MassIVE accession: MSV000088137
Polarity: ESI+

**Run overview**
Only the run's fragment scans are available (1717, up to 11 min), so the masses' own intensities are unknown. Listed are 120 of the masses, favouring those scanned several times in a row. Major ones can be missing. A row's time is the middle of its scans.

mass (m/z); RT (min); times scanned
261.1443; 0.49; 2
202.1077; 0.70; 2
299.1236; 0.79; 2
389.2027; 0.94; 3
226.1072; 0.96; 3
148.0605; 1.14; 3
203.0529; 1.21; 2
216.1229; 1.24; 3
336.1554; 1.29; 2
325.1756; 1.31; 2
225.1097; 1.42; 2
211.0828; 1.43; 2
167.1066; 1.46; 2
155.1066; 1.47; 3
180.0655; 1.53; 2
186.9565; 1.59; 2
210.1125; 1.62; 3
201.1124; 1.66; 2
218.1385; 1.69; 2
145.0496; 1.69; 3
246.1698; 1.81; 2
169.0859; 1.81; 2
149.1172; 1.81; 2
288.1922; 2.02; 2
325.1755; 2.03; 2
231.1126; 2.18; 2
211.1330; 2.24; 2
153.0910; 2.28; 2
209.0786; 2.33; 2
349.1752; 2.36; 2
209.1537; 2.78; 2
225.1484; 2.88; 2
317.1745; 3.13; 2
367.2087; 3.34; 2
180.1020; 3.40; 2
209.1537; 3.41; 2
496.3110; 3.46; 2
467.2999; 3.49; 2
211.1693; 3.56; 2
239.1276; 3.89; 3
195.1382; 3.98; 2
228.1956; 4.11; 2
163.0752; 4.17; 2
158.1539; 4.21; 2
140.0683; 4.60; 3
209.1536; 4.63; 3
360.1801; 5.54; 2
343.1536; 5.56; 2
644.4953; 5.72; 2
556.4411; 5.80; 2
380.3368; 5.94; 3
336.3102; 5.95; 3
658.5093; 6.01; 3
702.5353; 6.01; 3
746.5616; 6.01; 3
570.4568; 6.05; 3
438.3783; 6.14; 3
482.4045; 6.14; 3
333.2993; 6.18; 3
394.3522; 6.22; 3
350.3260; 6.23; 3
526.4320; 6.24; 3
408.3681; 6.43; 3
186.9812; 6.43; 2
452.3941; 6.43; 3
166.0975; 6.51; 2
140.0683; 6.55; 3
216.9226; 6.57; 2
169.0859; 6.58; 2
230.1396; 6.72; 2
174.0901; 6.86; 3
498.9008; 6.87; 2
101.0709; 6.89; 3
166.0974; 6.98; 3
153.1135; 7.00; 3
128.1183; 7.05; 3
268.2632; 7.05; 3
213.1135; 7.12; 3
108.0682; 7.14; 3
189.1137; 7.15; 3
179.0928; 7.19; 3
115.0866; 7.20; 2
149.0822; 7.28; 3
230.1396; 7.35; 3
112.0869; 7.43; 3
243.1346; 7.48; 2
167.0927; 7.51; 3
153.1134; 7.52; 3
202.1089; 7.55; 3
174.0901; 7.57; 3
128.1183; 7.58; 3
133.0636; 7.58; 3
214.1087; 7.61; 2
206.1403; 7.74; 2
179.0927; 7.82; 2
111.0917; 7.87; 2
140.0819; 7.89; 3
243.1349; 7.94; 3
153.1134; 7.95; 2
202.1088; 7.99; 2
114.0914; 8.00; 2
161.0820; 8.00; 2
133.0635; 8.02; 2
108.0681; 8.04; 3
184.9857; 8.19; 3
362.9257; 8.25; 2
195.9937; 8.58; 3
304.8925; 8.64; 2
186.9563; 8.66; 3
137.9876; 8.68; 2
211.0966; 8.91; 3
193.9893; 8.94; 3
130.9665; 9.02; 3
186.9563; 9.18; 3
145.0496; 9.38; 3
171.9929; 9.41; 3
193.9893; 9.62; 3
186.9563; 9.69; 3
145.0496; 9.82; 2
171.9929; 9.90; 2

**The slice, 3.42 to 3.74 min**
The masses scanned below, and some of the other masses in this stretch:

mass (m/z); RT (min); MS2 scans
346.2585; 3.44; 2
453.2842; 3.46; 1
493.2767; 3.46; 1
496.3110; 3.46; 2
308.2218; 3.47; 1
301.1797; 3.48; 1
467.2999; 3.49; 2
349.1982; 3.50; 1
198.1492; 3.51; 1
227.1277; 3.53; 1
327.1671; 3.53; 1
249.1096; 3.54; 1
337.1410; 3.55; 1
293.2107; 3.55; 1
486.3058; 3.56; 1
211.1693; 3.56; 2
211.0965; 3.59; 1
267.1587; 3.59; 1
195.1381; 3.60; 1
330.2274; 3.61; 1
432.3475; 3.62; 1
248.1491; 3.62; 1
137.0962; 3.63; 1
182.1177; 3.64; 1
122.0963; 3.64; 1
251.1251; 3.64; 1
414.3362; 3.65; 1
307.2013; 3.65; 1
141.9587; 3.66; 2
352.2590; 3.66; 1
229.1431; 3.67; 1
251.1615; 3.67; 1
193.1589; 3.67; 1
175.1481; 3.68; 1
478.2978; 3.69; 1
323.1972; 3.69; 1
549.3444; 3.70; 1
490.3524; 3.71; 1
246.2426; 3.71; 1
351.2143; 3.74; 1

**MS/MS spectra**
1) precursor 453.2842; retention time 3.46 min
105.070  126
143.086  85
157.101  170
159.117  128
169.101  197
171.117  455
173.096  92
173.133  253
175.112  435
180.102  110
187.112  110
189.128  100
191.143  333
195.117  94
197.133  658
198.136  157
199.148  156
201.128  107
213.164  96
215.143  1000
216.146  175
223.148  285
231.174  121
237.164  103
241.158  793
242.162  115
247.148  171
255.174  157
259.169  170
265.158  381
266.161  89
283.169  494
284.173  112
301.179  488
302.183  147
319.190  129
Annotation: Likely formula C25H40O7 ([M+H]+, ion C25H41O7+). Confidence 0.98.
Peak formulas, by exact mass:
  105.070 = C8H9+
  143.086 = C11H11+
  157.101 = C12H13+
  159.117 = C12H15+
  169.101 = C13H13+
  171.117 = C13H15+
  173.096 = C12H13O+
  173.133 = C13H17+
  175.112 = C12H15O+
  187.112 = C13H15O+
  189.128 = C13H17O+
  191.143 = C13H19O+
  195.117 = C15H15+
  197.133 = C15H17+
  199.148 = C15H19+
  201.128 = C14H17O+
  213.164 = C16H21+
  215.143 = C15H19O+
  223.148 = C17H19+
  231.174 = C16H23O+
  237.164 = C18H21+
  241.158 = C17H21O+
  247.148 = C19H19+
  259.169 = C17H23O2+
  319.190 = C19H27O4+
Ranked candidates for C25H40O7 [M+H]+:
  CCC(C)(C)C(=O)OC1CC(C)C(O)C2=CC(O)C(C)C(CCC3CC(O)CC(=O)O3)C21, p=0.09
  CCC(C)(C)C(=O)OC1CC(CO)C=C2C=CC(C)C(CCC(O)CC(O)CC(=O)O)C21, p=0.07
  none of these, p=0.84

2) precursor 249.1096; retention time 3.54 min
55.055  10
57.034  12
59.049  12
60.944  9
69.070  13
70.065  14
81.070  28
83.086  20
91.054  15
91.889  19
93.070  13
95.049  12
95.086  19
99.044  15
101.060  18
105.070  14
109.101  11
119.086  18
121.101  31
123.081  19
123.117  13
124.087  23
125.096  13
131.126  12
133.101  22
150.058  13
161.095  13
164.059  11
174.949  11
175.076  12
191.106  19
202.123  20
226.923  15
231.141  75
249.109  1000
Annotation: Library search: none. No confident formula. By mass alone: 133.101 C10H13+, 125.096 C8H13O+, 124.087 C6H10N3+, 123.117 C9H15+, 123.081 C8H11O+, 121.101 C9H13+, 119.086 C9H11+, 109.101 C8H13+, 105.070 C8H9+, 101.060 C5H9O2+, 99.044 C5H7O2+, 95.086 C7H11+, 95.049 C6H7O+, 93.070 C7H9+, 91.054 C7H7+, 83.086 C6H11+, 81.070 C6H9+, 70.065 C4H8N+, 69.070 C5H9+, 59.049 C3H7O+, 57.034 C3H5O+, 55.055 C4H7+.

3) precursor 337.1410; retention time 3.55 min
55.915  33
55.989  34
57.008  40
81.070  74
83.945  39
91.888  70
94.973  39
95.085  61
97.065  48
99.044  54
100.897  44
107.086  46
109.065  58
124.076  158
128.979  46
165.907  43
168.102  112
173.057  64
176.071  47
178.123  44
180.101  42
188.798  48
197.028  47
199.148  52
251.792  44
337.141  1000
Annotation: Best ion formula, uncertain: C19H22NaO4+. A better scan would help confirm this.

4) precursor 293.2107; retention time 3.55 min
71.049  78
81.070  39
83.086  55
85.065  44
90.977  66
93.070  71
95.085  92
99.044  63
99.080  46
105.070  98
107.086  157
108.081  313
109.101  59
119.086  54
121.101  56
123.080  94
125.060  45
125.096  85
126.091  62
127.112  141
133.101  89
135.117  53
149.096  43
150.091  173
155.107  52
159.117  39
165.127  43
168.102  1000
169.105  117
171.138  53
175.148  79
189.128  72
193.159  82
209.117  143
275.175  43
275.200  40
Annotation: Likely formula C18H28O3 ([M+H]+, ion C18H29O3+). Some main peaks are unassigned, so the spectrum may be mixed.

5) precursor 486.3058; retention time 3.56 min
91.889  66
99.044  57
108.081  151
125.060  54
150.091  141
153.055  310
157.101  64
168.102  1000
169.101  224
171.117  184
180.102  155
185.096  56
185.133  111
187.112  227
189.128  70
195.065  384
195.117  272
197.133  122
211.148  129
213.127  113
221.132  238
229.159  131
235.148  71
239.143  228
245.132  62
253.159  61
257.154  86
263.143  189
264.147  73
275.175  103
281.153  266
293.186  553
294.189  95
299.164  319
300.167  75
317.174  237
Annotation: Composition C25H44NO8+; not identified further. A better scan would help confirm this. Confidence 0.96.
Peak formulas, by exact mass:
  99.044 = C5H7O2+
  125.060 = C7H9O2+
  150.091 = C9H12NO+
  153.055 = C8H9O3+
  157.101 = C12H13+
  168.102 = C9H14NO2+
  169.101 = C13H13+
  171.117 = C13H15+
  180.102 = C10H14NO2+
  185.096 = C13H13O+
  185.133 = C14H17+
  187.112 = C13H15O+
  189.128 = C13H17O+
  195.065 = C10H11O4+
  195.117 = C15H15+
  197.133 = C15H17+
  211.148 = C16H19+
  213.127 = C15H17O+
  221.132 = C17H17+
  229.159 = C16H21O+
  235.148 = C18H19+
  239.143 = C17H19O+
  245.132 = C19H17+
  253.159 = C18H21O+
  257.154 = C17H21O2+
  263.143 = C19H19O+

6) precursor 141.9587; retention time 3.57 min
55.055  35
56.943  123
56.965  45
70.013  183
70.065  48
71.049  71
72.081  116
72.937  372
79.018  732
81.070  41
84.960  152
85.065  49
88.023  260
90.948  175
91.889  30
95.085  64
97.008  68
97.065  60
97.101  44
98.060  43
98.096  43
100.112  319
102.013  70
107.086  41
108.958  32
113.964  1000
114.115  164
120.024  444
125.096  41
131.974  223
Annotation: Likely iron adduct ion: FeC3H4NO2+. Confidence 0.97.

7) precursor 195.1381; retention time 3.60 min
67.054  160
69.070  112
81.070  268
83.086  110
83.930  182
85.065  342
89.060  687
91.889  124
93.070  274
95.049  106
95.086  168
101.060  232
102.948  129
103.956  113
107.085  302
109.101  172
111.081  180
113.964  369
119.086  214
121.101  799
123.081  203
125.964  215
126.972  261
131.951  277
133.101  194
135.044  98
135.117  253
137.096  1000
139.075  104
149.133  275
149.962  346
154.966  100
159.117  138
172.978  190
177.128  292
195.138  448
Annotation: Likely formula C12H18O2 ([M+H]+, ion C12H19O2+). Confidence 0.81.
Peak formulas, by exact mass:
  67.054 = C5H7+
  69.070 = C5H9+
  81.070 = C6H9+
  83.086 = C6H11+
  85.065 = C5H9O+
  93.070 = C7H9+
  95.049 = C6H7O+
  95.086 = C7H11+
  101.060 = C5H9O2+
  107.085 = C8H11+
  109.101 = C8H13+
  111.081 = C7H11O+
  119.086 = C9H11+
  121.101 = C9H13+
  123.081 = C8H11O+
  133.101 = C10H13+
  135.117 = C10H15+
  137.096 = C9H13O+
  139.075 = C8H11O2+
  149.133 = C11H17+
  159.117 = C12H15+
  177.128 = C12H17O+
  195.138 = C12H19O2+ (precursor)

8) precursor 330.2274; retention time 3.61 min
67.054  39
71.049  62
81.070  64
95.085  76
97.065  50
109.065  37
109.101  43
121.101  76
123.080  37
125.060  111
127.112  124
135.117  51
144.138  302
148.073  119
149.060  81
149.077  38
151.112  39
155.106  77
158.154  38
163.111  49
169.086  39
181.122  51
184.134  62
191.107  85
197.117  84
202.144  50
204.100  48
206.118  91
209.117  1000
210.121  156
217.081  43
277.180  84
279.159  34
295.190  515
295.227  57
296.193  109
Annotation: Composition C17H32NO5+; not identified further.

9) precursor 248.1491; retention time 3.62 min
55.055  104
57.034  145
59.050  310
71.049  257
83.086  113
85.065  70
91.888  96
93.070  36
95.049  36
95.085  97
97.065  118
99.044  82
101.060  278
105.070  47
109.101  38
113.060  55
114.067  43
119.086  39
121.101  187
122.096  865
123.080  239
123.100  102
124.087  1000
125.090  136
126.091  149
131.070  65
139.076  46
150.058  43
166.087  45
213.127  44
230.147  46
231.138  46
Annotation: Composition C11H22NO5+; not identified further. A better scan would help confirm this. Confidence 0.98.
Peak formulas, by exact mass:
  55.055 = C4H7+
  57.034 = C3H5O+
  59.050 = C3H7O+
  71.049 = C4H7O+
  83.086 = C6H11+
  85.065 = C5H9O+
  95.085 = C7H11+
  97.065 = C6H9O+
  99.044 = C5H7O2+
  101.060 = C5H9O2+
  105.070 = C8H9+
  113.060 = C6H9O2+
  121.101 = C9H13+
  123.080 = C8H11O+
  131.070 = C6H11O3+
  139.076 = C8H11O2+
  166.087 = C9H12NO2+

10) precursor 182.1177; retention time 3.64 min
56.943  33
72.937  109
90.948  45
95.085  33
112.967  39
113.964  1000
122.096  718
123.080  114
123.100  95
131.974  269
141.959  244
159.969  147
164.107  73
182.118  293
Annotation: Likely formula C10H15NO2 ([M+H]+, ion C10H16NO2+). Some main peaks are unassigned, so the spectrum may be mixed.

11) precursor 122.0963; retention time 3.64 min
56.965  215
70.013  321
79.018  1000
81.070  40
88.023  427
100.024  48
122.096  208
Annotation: Composition C8H12N+; not identified further. Possibly formed in the source. Some main peaks are unassigned, so the spectrum may be mixed.

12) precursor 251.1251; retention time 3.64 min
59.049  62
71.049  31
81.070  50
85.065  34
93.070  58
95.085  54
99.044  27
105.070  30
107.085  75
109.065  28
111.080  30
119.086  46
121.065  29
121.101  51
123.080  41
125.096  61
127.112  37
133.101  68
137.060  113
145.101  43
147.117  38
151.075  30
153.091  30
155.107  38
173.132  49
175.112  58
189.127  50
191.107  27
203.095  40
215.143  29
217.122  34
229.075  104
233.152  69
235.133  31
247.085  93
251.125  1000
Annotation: Best ion formula, uncertain: C12H20NaO4+. Confidence 0.78.
Peak formulas, by exact mass:
  59.049 = C3H7O+
  71.049 = C4H7O+
  81.070 = C6H9+
  85.065 = C5H9O+
  93.070 = C7H9+
  95.085 = C7H11+
  99.044 = C5H7O2+
  105.070 = C8H9+
  107.085 = C8H11+
  109.065 = C7H9O+
  111.080 = C7H11O+
  119.086 = C9H11+
  121.065 = C8H9O+
  121.101 = C9H13+
  123.080 = C8H11O+
  125.096 = C8H13O+
  127.112 = C8H15O+
  133.101 = C10H13+
  137.060 = C8H9O2+
  145.101 = C11H13+
  147.117 = C11H15+
  151.075 = C9H11O2+
  153.091 = C9H13O2+
  155.107 = C9H15O2+
  175.112 = C12H15O+
  191.107 = C12H15O2+
  251.125 = C12H20NaO4+ (precursor)

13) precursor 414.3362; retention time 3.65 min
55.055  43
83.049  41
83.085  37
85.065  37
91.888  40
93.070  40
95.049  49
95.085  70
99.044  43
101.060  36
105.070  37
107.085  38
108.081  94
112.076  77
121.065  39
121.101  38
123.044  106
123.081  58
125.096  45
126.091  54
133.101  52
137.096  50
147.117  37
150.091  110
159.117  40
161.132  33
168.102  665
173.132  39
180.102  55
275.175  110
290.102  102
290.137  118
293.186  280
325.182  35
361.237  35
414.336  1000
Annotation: Best ion formula, uncertain: C27H44NO2+. A better scan would help confirm this. Confidence 0.81.
Peak formulas, by exact mass:
  55.055 = C4H7+
  83.049 = C5H7O+
  83.085 = C6H11+
  85.065 = C5H9O+
  93.070 = C7H9+
  95.049 = C6H7O+
  95.085 = C7H11+
  99.044 = C5H7O2+
  101.060 = C5H9O2+
  105.070 = C8H9+
  107.085 = C8H11+
  108.081 = C7H10N+
  112.076 = C6H10NO+
  121.065 = C8H9O+
  121.101 = C9H13+
  123.044 = C7H7O2+
  123.081 = C8H11O+
  125.096 = C8H13O+
  126.091 = C7H12NO+
  133.101 = C10H13+
  137.096 = C9H13O+
  147.117 = C11H15+
  150.091 = C9H12NO+
  159.117 = C12H15+
  161.132 = C12H17+
  168.102 = C9H14NO2+
  173.132 = C13H17+
  180.102 = C10H14NO2+
  414.336 = C27H44NO2+ (precursor)
Ranked candidates for C27H43NO2 [M+H]+:
  CC(C)CCCC(C)C1CCC2C3CC(=O)C4=CC(=NO)CCC4(C)C3CCC12C, p=0.13
  CC(C)CCCC(C)C1CCC2C3CC(=O)C4=CNC(=O)CCC4(C)C3CCC12C, p=0.10
  CC(C)CCC1OC2CC3C4CCC5=CC(=O)C(N)CC5(C)C4CCC3(C)C2C1C, p=0.06
  CC(CN1CCCC(=O)C1)C1CCC2C3CC=C4CC(O)CCC4(C)C3CCC12C, p=0.05
  CC(CN1CCC(=O)CC1)C1CCC2C3CC=C4CC(O)CCC4(C)C3CCC12C, p=0.04
  none of these, p=0.62

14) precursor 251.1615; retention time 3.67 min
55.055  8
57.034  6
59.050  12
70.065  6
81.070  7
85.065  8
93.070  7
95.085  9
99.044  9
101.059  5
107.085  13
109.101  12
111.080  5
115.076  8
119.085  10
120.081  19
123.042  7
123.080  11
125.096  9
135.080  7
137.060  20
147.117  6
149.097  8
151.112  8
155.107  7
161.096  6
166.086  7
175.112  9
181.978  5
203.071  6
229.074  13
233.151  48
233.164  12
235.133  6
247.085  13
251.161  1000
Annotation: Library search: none. No confident formula. Losses from the precursor: H2O to 233.151. By mass alone: 155.107 C9H15O2+, 125.096 C8H13O+, 115.076 C6H11O2+, 111.080 C7H11O+, 109.101 C8H13+, 101.059 C5H9O2+, 99.044 C5H7O2+, 95.085 C7H11+, 85.065 C5H9O+, 81.070 C6H9+, 70.065 C4H8N+, 59.050 C3H7O+, 57.034 C3H5O+, 55.055 C4H7+.

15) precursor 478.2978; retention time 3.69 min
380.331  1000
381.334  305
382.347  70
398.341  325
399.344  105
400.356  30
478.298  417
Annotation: Best ion formula, uncertain: C27H44NO4S+. Confidence 0.63. Class: Steroids and steroid derivatives.
Peak formulas, by exact mass:
  380.331 = C27H42N+
  382.347 = C27H44N+
  398.341 = C27H44NO+
  478.298 = C27H44NO4S+ (precursor)

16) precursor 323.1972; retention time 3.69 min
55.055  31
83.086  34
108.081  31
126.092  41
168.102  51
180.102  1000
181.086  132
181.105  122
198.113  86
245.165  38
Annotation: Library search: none. Formula candidates: C17H27N2O4+ 0.61. The first would be C17H26N2O4 as [M+H]+. Assuming C17H27N2O4+: fragments: 198.113 C10H16NO3+, 181.086 C10H13O3+, 180.102 C10H14NO2+, 168.102 C9H14NO2+, 126.092 C7H12NO+.

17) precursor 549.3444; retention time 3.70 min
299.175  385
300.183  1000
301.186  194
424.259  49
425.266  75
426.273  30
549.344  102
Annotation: Likely formula C32H44N4O4 ([M+H]+, ion C32H45N4O4+). Confidence 0.85. Class: Tetrapyrroles and derivatives. A better scan would help confirm this.
Peak formulas, by exact mass:
  299.175 = C18H23N2O2+
  300.183 = C18H24N2O2+•
  424.259 = C25H34N3O3+
  549.344 = C32H45N4O4+ (precursor)

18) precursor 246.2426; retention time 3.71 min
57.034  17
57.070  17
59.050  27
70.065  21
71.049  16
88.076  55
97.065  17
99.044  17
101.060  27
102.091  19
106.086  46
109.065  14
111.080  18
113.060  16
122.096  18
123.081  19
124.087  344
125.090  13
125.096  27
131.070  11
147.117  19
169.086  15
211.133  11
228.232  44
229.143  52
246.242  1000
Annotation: Composition C14H32NO2+; not identified further.

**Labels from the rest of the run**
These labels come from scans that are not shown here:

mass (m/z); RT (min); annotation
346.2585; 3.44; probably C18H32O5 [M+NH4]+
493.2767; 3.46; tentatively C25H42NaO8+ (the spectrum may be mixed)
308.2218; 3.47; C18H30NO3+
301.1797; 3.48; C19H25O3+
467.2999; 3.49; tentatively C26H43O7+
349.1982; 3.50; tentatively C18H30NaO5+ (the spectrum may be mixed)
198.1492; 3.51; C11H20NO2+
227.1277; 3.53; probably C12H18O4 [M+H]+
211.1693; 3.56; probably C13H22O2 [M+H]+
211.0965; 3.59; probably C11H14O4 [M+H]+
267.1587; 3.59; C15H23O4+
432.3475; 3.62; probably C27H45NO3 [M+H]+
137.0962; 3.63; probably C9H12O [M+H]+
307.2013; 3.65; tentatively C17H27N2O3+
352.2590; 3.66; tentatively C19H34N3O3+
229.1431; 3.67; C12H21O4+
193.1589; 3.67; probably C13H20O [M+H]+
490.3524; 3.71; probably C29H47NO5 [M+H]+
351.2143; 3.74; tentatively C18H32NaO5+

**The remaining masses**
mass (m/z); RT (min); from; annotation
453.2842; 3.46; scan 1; probably C25H40O7 [M+H]+
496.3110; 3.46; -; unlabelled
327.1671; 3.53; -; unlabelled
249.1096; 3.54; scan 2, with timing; probably [M+Na]+ of the molecule that gives 227.1277 (C12H18O4)
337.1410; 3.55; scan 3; tentatively C19H22NaO4+
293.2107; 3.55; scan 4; probably C18H28O3 [M+H]+ (the spectrum may be mixed)
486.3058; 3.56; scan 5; probably C25H44NO8+
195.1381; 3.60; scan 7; probably C12H18O2 [M+H]+
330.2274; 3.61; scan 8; probably C17H32NO5+
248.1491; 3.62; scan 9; probably C11H22NO5+
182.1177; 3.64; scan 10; probably C10H15NO2 [M+H]+ (the spectrum may be mixed)
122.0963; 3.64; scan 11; probably C8H12N+ (the spectrum may be mixed)
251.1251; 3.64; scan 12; tentatively C12H20NaO4+
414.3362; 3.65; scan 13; tentatively C27H44NO2+
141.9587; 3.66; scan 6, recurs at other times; probably an iron adduct ion (perhaps background, or a peak's tail)
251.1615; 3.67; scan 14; unlabelled
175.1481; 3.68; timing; probably [M+H-H2O]+ of the molecule that gives 193.1589 (C13H20O)
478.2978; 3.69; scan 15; tentatively C27H44NO4S+
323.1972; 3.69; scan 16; unlabelled
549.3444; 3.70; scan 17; probably C32H44N4O4 [M+H]+
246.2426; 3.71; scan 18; probably C14H32NO2+

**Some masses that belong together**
- At 3.53 min, 2 masses probably come from one molecule, C12H18O4: 227.1277 [M+H]+ and 249.1096 [M+Na]+.
- At 3.67 min, 2 masses probably come from one molecule, C13H20O: 193.1589 [M+H]+ and 175.1481 [M+H-H2O]+.